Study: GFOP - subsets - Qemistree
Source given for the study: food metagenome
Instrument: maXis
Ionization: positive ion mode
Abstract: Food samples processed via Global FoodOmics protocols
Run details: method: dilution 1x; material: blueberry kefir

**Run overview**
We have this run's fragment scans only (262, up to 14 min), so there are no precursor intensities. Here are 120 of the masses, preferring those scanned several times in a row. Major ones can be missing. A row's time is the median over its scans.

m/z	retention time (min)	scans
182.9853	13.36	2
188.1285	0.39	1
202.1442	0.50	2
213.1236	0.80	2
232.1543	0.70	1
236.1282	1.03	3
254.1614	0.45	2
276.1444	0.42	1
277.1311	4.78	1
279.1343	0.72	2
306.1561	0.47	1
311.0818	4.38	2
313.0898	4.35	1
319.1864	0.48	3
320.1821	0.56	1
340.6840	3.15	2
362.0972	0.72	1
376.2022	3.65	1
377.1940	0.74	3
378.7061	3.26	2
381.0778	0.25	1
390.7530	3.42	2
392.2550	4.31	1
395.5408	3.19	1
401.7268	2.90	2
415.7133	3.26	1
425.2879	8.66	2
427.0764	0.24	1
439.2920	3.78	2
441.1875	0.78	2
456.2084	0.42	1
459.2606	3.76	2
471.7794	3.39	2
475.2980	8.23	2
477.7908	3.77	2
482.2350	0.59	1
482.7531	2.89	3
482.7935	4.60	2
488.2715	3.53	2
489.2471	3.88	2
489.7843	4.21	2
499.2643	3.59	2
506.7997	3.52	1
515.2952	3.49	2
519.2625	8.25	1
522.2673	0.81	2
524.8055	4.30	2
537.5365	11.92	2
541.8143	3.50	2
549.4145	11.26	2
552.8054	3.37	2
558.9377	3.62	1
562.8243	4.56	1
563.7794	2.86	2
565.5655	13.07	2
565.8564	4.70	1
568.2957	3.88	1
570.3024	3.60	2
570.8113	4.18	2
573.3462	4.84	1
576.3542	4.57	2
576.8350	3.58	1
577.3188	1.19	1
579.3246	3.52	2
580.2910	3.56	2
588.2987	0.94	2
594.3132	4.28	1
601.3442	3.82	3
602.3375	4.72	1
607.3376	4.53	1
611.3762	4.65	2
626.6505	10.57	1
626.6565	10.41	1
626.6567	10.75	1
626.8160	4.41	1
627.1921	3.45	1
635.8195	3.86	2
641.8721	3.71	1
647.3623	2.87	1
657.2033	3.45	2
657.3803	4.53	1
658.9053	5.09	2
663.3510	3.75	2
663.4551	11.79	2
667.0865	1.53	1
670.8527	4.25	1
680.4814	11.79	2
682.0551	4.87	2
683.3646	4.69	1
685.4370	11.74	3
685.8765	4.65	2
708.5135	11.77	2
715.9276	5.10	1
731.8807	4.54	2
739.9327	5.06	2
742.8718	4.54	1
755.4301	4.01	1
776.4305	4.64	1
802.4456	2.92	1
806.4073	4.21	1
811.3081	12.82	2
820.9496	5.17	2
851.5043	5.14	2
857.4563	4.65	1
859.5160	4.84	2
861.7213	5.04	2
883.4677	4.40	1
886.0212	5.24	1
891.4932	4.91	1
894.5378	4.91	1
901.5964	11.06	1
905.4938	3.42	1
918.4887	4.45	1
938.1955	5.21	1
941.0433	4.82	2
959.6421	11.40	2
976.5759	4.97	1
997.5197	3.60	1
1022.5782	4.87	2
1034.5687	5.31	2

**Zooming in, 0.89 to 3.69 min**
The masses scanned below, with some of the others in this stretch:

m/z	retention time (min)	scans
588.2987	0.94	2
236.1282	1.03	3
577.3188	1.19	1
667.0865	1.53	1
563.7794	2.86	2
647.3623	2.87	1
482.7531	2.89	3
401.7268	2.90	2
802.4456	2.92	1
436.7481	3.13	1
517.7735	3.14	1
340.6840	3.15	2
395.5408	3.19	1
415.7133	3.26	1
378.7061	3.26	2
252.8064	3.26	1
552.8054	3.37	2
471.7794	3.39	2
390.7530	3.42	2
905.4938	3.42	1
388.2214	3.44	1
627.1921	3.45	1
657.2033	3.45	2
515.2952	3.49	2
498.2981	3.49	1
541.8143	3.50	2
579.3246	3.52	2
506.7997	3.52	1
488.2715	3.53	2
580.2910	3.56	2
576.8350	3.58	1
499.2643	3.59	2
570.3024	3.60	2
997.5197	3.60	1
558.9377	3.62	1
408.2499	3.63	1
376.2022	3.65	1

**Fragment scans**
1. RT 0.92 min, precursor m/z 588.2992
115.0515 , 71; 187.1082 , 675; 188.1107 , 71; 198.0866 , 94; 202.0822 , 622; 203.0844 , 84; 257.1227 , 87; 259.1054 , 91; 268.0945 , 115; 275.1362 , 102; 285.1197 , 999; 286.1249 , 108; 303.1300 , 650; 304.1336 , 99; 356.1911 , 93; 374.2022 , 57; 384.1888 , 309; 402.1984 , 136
Ion C24H42N7O10+, likely [M+H]+ of C24H41N7O10; structure open. Confidence 0.96.
Peak assignments: 402.1984 C16H28N5O7+ (C8H14N2O3 lost) | 202.0822 C7H12N3O4+ | 198.0866 C8H12N3O3+ | 187.1082 C8H15N2O3+

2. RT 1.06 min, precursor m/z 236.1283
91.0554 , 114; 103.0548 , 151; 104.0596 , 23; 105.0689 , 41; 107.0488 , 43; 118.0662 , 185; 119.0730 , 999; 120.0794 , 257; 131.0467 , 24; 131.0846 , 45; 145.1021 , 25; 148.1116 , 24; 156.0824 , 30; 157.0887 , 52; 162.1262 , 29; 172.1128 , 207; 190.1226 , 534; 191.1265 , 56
Ion C13H18NO3+, likely [M+H]+ of C13H17NO3; structure open. Confidence 0.94. Likely class: Carboxylic acids and derivatives.
Structure candidates for C13H17NO3 [M+H]+, most likely first: CC(=O)C(C)NC(Cc1ccccc1)C(=O)O (in silico) 19% | none of these 81%
Peak assignments: 190.1226 C12H16NO+ (CH2O2 lost) | 172.1128 C12H14N+ (CH2O2 + H2O lost) | 131.0846 C10H11+ (C3H7NO3 lost) | 119.0730 C8H9N+• | 118.0662 C8H8N+ (C5H10O3 lost) | 107.0488 C7H7O+ (C6H11NO2 lost) | 105.0689 C8H9+ (C5H9NO3 lost) | 103.0548 C8H7+ (C5H11NO3 lost)

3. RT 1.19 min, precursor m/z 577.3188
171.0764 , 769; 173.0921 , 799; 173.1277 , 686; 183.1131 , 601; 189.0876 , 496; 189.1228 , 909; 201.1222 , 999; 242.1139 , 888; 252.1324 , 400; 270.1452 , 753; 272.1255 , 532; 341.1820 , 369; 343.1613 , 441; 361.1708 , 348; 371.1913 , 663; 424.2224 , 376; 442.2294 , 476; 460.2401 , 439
[M+H]+ of C24H44N6O10; probably CC(NC(=O)C(NC(=O)C(CO)NC(=O)C(NC(=O)C(N)C(C)C)C(C)O)C(C)O)C(=O)NC(C(=O)O)C(C)C or a near isomer. Confidence 0.70.
Peak assignments: 460.2401 C19H34N5O8+ (C5H11NO2 lost) | 442.2294 C19H32N5O7+ (C5H13NO3 lost) | 424.2224 C21H32N2O7+• | 361.1708 C14H25N4O7+ | 270.1452 C12H20N3O4+ | 242.1139 C10H16N3O4+ | 189.1228 C8H17N2O3+ | 183.1131 C9H15N2O2+ | 173.1277 C8H17N2O2+ | 173.0921 C7H13N2O3+ | 171.0764 C7H11N2O3+

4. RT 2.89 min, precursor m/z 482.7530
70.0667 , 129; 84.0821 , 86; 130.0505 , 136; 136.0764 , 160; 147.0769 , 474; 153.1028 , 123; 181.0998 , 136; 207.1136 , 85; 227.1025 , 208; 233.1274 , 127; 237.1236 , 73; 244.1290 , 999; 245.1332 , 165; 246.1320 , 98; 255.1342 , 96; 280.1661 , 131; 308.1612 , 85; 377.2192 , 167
Small ions: 153.1028 C8H13N2O+, 136.0764 C8H10NO+, 130.0505 C5H8NO3+.

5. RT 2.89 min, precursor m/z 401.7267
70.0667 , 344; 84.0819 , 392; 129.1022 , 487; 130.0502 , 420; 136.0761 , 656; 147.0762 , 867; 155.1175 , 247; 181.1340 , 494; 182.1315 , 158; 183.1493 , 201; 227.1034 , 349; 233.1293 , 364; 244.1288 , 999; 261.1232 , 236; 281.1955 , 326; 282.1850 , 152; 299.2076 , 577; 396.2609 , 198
Small ions: 147.0762 C5H11N2O3+, 136.0761 C8H10NO+, 130.0502 C5H8NO3+.

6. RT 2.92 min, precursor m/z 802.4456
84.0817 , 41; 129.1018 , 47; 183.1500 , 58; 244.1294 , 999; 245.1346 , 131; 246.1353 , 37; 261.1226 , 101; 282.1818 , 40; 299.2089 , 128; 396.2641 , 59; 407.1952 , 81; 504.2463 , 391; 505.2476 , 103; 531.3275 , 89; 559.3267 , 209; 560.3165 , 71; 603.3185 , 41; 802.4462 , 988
Tentatively CC(NC(=O)C(N)CCCCN)C(=O)NC(C(=O)N1CCCC1C(=O)NC(Cc1ccc(O)cc1)C(=O)N1CCCC1C(=O)NC(CCC(N)=O)C(=O)O)C(C)C or a related isomer (C38H59N9O10, [M+H]+). Confidence 0.51. Likely class: Carboxylic acids and derivatives.
Peak assignments: 802.4462 C38H60N9O10+ (precursor) | 299.2089 C14H27N4O3+ | 282.1818 C14H24N3O3+ | 261.1226 C14H17N2O3+ | 183.1500 C10H19N2O+ | 129.1018 C6H13N2O+ | 84.0817 C5H10N+

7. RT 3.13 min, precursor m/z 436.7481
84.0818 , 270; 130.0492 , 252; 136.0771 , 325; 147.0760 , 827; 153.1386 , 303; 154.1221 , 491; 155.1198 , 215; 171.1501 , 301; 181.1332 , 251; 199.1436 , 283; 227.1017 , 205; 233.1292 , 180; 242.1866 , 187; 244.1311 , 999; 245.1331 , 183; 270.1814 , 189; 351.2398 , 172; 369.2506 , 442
Small ions: 171.1501 C9H19N2O+, 153.1386 C9H17N2+, 147.0760 C5H11N2O3+, 130.0492 C5H8NO3+, 84.0818 C5H10N+.

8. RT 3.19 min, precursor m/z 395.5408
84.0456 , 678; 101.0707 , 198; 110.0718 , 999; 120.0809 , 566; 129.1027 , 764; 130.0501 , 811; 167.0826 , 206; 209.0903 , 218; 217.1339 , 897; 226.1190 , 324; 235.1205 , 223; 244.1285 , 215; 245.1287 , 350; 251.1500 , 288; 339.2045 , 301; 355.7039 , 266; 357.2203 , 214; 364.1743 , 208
Small ions: 130.0501 C5H8NO3+, 129.1027 C6H13N2O+, 120.0809 C8H10N+, 101.0707 C4H9N2O+.

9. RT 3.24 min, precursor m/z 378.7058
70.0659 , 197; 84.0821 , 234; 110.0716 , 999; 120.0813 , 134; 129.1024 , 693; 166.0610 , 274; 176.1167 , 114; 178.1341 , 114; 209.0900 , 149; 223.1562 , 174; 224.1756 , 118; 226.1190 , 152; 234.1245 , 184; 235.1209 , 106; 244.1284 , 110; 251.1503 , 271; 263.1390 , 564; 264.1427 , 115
Small ions: 120.0813 C8H10N+, 70.0659 C4H8N+.

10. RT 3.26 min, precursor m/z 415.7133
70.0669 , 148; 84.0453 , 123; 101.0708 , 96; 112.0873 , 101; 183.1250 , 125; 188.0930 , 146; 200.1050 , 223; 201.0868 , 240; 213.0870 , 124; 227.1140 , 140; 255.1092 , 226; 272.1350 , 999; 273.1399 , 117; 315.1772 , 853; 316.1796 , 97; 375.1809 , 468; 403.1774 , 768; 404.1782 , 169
Small ions: 101.0708 C4H9N2O+, 84.0453 C4H6NO+.

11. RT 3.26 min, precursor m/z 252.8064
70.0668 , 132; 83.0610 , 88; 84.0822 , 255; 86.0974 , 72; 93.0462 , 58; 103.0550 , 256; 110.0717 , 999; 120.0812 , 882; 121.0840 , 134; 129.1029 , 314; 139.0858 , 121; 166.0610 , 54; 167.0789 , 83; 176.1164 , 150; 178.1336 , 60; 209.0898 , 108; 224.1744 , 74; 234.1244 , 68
No annotation.

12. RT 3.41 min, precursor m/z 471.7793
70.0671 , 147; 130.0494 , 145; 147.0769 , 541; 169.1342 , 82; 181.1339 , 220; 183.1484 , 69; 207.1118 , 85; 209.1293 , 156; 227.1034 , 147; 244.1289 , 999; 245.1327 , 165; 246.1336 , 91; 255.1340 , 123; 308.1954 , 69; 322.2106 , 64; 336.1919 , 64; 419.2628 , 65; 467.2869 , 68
Small ions: 169.1342 C9H17N2O+, 130.0494 C5H8NO3+.

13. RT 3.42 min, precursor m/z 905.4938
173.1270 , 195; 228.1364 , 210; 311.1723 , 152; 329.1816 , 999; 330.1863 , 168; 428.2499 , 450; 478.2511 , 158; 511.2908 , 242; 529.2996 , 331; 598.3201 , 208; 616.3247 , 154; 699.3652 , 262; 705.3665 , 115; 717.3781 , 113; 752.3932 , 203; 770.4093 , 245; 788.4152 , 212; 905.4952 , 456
Ion C38H69N10O15+, likely [M+H]+ of C38H68N10O15; structure open. Confidence 0.92.
Structure candidates for C38H68N10O15 [M+H]+, most likely first: CC(NC(=O)C(NC(=O)C(CO)NC(=O)C(NC(=O)C(NC(=O)C(CCC(N)=O)NC(=O)C(NC(=O)C(N)C(C)O)C(C)C)C(C)C)C(C)O)C(C)O)C(=O)NC(C(=O)O)C(C)C 10% | CC(C)CC(NC(=O)C(N)CO)C(=O)NC(CCC(N)=O)C(=O)NC(C(=O)NC(C(=O)NC(CO)C(=O)NC(C(=O)NC(C)C(=O)NC(C(=O)O)C(C)C)C(C)O)C(C)O)C(C)C (in silico) 4% | none of these 86%

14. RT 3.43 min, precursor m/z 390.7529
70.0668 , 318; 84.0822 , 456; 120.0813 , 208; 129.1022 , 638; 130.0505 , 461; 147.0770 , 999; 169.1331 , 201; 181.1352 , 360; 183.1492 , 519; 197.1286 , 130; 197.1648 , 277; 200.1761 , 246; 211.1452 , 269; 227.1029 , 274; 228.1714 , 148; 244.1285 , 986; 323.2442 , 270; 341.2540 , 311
Small ions: 130.0505 C5H8NO3+, 120.0813 C8H10N+.

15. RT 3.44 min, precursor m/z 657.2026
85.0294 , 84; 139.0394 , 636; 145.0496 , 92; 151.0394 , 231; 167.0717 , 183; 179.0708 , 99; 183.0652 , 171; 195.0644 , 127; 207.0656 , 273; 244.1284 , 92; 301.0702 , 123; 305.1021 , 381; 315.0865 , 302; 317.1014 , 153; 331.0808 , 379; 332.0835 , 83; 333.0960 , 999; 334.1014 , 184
Ion C29H37O17+, likely [M+H]+ of C29H36O17; structure open. Confidence 0.76.
Structure candidates for C29H36O17 [M+H]+, most likely first: COc1cc(C2=C(OC3OC(CO)C(O)C(O)C3O)Cc3c(cc(O)cc3OC3OC(CO)C(O)C(O)C3O)O2)cc(OC)c1O 14% | COc1cc(C2Oc3cc(O)cc(O)c3C=C2OC2OC(CO)C(O)C(O)C2OC2OC(CO)C(O)C(O)C2O)cc(OC)c1O 4% | COc1cc(C2Oc3cc(O)cc(O)c3C=C2OC2OC(COC3OC(CO)C(O)C(O)C3O)C(O)C(O)C2O)cc(OC)c1O 4% | none of these 78%
Peak assignments: 333.0960 C17H17O7+ | 331.0808 C17H15O7+ | 317.1014 C17H17O6+ | 315.0865 C17H15O6+ | 305.1021 C16H17O6+ | 301.0702 C16H13O6+ | 207.0656 C11H11O4+ | 195.0644 C10H11O4+ | 183.0652 C9H11O4+ | 179.0708 C10H11O3+ | 151.0394 C8H7O3+ | 145.0496 C6H9O4+ | 139.0394 C7H7O3+ | 85.0294 C4H5O2+

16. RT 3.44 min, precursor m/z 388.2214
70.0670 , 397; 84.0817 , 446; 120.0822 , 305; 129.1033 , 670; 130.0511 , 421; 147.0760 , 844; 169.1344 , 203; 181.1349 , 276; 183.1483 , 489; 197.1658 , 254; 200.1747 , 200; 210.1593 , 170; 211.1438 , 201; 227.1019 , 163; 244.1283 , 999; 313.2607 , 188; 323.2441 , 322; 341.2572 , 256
Small ions: 169.1344 C9H17N2O+, 147.0760 C5H11N2O3+, 84.0817 C5H10N+.

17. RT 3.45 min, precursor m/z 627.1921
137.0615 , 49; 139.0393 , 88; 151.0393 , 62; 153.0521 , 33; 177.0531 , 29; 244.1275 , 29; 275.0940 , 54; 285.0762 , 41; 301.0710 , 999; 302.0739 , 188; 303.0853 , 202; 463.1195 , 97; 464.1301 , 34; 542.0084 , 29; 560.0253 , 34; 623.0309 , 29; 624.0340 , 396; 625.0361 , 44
Ion C28H35O16+, likely [M+H]+ of C28H34O16; structure open. A better scan would help confirm this. Confidence 0.91.
Structure candidates for C28H34O16 [M+H]+, most likely first: COc1ccc(C2Oc3cc(OC4OC(CO)C(O)C(O)C4OC4OC(C)C(O)C(O)C4O)cc(O)c3C(=O)C2O)cc1O 7% | COc1cc(C2Oc3cc(O)cc(O)c3C(=O)C2OC2OC(COC3OC(C)C(O)C(O)C3O)C(O)C(O)C2O)ccc1O 3% | none of these 90%
Peak assignments: 303.0853 C16H15O6+ | 301.0710 C16H13O6+ | 285.0762 C16H13O5+ | 151.0393 C8H7O3+ | 139.0393 C7H7O3+

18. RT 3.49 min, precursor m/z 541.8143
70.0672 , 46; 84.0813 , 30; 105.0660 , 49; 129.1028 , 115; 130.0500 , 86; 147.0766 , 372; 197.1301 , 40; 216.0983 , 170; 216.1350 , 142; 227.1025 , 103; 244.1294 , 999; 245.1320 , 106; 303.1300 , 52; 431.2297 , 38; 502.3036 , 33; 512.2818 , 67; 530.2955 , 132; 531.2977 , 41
Small ions: 130.0500 C5H8NO3+, 129.1028 C6H13N2O+.

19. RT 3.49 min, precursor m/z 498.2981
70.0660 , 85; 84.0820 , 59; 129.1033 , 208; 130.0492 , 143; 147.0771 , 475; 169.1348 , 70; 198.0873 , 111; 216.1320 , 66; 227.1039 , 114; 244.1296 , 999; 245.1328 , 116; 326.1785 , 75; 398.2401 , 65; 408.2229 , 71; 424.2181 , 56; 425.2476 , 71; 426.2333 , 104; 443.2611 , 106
Small ions: 130.0492 C5H8NO3+, 129.1033 C6H13N2O+, 70.0660 C4H8N+.

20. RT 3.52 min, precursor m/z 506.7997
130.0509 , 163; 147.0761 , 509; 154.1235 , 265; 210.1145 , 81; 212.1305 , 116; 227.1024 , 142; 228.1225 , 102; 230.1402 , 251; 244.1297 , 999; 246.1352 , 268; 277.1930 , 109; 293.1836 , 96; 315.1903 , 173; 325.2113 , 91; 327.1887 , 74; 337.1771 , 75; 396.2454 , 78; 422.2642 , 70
Small ions: 154.1235 C9H16NO+, 147.0761 C5H11N2O3+.

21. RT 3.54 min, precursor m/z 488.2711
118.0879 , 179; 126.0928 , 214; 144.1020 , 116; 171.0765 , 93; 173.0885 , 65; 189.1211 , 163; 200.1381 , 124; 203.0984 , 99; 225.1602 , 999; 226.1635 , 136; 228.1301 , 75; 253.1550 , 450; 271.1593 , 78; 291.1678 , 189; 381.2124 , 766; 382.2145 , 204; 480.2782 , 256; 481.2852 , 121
No annotation.

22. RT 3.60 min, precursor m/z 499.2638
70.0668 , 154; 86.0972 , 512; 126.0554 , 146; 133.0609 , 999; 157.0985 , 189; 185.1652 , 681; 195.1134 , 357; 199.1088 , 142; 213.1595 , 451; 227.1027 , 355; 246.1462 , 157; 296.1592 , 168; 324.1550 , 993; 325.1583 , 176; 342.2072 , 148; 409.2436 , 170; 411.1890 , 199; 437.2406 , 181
Small ions: 126.0554 C6H8NO2+, 86.0972 C5H12N+.

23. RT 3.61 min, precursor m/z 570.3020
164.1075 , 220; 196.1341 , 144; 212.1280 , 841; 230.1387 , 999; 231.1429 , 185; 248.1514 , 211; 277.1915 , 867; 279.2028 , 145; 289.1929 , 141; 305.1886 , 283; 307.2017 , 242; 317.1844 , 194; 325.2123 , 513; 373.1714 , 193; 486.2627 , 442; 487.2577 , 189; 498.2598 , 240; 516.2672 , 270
Small ions: 164.1075 C10H14NO+. Tentative formulas, best first: C27H44N3O10+, score 0.10.

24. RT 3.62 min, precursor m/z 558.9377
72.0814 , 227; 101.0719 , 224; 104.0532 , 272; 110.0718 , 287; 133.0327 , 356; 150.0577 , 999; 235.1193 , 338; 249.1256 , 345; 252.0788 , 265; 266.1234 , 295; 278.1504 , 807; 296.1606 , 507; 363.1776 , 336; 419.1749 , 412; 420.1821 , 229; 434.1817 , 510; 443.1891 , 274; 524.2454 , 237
Small ions: 101.0719 C4H9N2O+, 72.0814 C4H10N+.

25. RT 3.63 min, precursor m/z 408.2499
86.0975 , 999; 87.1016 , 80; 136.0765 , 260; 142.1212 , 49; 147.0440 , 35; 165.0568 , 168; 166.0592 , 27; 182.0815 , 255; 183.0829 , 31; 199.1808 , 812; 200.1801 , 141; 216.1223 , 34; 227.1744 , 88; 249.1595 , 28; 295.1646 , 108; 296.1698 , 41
Tentatively Ile-Ile-Tyr, CCC(C)C(N)C(=O)NC(C(=O)NC(Cc1ccc(O)cc1)C(=O)O)C(C)CC or a related isomer (C21H33N3O5, [M+H]+). Confidence 0.52. Likely class: Polypeptides.
Structure candidates for C21H33N3O5 [M+H]+, most likely first: Ile-Ile-Tyr, CCC(C)C(N)C(=O)NC(C(=O)NC(Cc1ccc(O)cc1)C(=O)O)C(C)CC 14% | Ile-Leu-Tyr, CCC(C)C(N)C(=O)NC(CC(C)C)C(=O)NC(Cc1ccc(O)cc1)C(=O)O 8% | Leu-Leu-Tyr, CC(C)CC(N)C(=O)NC(CC(C)C)C(=O)NC(Cc1ccc(O)cc1)C(=O)O 6% | Leu-Ile-Tyr, CCC(C)C(NC(=O)C(N)CC(C)C)C(=O)NC(Cc1ccc(O)cc1)C(=O)O 6% | none of these 66%
Peak assignments: 295.1646 C15H23N2O4+ (C6H11NO lost) | 227.1744 C12H23N2O2+ (C9H11NO3 lost) | 199.1808 C11H23N2O+ | 182.0815 C9H12NO3+ | 165.0568 C12H7N+• | 136.0765 C8H10NO+ | 86.0975 C5H12N+

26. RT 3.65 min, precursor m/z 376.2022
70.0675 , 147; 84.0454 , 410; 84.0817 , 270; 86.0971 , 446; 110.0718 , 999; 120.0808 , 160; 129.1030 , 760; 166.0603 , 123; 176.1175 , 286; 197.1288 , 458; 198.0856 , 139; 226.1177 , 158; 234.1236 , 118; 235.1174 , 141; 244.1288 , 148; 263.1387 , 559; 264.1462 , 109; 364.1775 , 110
Small ions: 129.1030 C6H13N2O+, 120.0808 C8H10N+, 86.0971 C5H12N+, 84.0817 C5H10N+, 84.0454 C4H6NO+.

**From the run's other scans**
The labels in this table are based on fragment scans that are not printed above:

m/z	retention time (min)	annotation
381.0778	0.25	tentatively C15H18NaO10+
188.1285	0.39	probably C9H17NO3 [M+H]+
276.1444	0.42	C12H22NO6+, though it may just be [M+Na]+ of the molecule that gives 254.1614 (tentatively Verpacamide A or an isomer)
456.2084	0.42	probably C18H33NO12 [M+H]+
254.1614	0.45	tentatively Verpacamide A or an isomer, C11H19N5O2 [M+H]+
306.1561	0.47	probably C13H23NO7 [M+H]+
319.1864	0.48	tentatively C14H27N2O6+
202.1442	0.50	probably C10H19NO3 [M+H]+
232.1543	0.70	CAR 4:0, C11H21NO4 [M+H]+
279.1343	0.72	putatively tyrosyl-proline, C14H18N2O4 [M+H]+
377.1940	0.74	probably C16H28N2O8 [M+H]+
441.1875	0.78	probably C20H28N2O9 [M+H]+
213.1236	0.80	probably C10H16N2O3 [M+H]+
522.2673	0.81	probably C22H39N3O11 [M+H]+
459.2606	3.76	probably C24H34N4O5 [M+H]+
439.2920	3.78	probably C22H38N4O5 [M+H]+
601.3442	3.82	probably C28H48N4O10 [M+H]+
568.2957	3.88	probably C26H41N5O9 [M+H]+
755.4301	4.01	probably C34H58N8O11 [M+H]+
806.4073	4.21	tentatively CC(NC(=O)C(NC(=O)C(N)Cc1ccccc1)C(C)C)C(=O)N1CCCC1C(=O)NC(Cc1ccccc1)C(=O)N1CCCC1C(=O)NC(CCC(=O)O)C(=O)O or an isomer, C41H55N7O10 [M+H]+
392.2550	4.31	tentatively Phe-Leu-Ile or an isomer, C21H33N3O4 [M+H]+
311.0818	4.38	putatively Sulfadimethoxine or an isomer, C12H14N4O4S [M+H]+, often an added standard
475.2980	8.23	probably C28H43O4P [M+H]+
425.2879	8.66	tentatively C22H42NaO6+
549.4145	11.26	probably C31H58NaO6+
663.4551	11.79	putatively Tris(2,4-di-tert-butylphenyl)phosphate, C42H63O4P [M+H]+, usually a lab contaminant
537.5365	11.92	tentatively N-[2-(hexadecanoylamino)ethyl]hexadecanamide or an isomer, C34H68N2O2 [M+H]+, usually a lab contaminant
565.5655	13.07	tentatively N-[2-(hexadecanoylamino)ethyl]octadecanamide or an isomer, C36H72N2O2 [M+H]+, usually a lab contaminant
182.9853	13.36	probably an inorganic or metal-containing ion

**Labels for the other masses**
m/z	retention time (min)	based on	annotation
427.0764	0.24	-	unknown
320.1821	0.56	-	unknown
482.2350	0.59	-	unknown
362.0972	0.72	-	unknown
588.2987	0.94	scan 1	probably C24H41N7O10 [M+H]+
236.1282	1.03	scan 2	probably C13H17NO3 [M+H]+
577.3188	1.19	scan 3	likely CC(NC(=O)C(NC(=O)C(CO)NC(=O)C(NC(=O)C(N)C(C)C)C(C)O)C(C)O)C(=O)NC(C(=O)O)C(C)C or an isomer, C24H44N6O10 [M+H]+
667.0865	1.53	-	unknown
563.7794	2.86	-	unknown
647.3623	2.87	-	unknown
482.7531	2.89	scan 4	unknown
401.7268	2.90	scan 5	unknown
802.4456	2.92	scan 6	tentatively CC(NC(=O)C(N)CCCCN)C(=O)NC(C(=O)N1CCCC1C(=O)NC(Cc1ccc(O)cc1)C(=O)N1CCCC1C(=O)NC(CCC(N)=O)C(=O)O)C(C)C or an isomer, C38H59N9O10 [M+H]+
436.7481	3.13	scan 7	unknown
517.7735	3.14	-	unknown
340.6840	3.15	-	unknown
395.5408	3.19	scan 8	unknown
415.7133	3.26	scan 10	unknown
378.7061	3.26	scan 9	unknown
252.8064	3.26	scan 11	unknown
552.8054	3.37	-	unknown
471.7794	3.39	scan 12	unknown
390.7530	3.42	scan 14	unknown
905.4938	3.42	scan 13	probably C38H68N10O15 [M+H]+
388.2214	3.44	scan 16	unknown
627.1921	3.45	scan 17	probably C28H34O16 [M+H]+
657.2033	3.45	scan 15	probably C29H36O17 [M+H]+
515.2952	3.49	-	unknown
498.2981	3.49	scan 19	unknown
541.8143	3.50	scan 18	unknown
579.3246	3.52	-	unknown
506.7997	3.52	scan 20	unknown
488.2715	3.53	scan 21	unknown
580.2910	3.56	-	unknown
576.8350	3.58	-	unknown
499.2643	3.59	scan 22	unknown
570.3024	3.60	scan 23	unknown
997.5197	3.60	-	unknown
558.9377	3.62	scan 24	unknown
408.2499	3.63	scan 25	tentatively Ile-Ile-Tyr or an isomer, C21H33N3O5 [M+H]+
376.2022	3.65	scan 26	unknown
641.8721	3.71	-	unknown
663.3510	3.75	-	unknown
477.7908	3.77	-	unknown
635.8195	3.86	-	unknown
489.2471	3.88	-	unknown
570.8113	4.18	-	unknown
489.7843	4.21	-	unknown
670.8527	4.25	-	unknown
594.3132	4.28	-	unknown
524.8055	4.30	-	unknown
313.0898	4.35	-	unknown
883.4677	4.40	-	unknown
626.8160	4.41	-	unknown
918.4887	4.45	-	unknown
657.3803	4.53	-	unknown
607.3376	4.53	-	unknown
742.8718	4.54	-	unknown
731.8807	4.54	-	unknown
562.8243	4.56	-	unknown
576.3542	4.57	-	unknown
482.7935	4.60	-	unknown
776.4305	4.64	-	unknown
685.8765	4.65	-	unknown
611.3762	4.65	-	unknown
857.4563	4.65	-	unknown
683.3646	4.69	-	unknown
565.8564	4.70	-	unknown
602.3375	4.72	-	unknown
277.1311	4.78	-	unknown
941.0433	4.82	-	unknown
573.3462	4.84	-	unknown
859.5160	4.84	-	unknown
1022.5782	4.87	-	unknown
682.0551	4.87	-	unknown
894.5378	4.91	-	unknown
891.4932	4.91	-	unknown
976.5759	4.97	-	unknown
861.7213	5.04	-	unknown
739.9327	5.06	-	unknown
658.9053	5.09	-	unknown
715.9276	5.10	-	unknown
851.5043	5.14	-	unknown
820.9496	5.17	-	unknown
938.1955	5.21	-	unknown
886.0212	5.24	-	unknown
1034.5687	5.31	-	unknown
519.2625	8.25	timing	probably [M+2Na-H]+ of the molecule that gives 475.2980 (C28H43O4P)
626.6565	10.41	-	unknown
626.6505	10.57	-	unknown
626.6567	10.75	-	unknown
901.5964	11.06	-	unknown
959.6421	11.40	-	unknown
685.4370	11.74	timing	probably [M+Na]+ of the molecule that gives 663.4551 (putatively Tris(2,4-di-tert-butylphenyl)phosphate), usually a lab contaminant
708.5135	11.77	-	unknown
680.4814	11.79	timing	probably [M+NH4]+ of the molecule that gives 663.4551 (putatively Tris(2,4-di-tert-butylphenyl)phosphate), usually a lab contaminant
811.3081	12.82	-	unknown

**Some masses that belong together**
- At 8.23 min, 2 masses probably come from one molecule, C28H43O4P: 475.2980 [M+H]+ and 519.2625 [M+2Na-H]+.
- At 11.79 min, 3 masses probably come from one molecule, putatively Tris(2,4-di-tert-butylphenyl)phosphate (C42H63O4P), usually a lab contaminant: 663.4551 [M+H]+, 685.4370 [M+Na]+ and 680.4814 [M+NH4]+.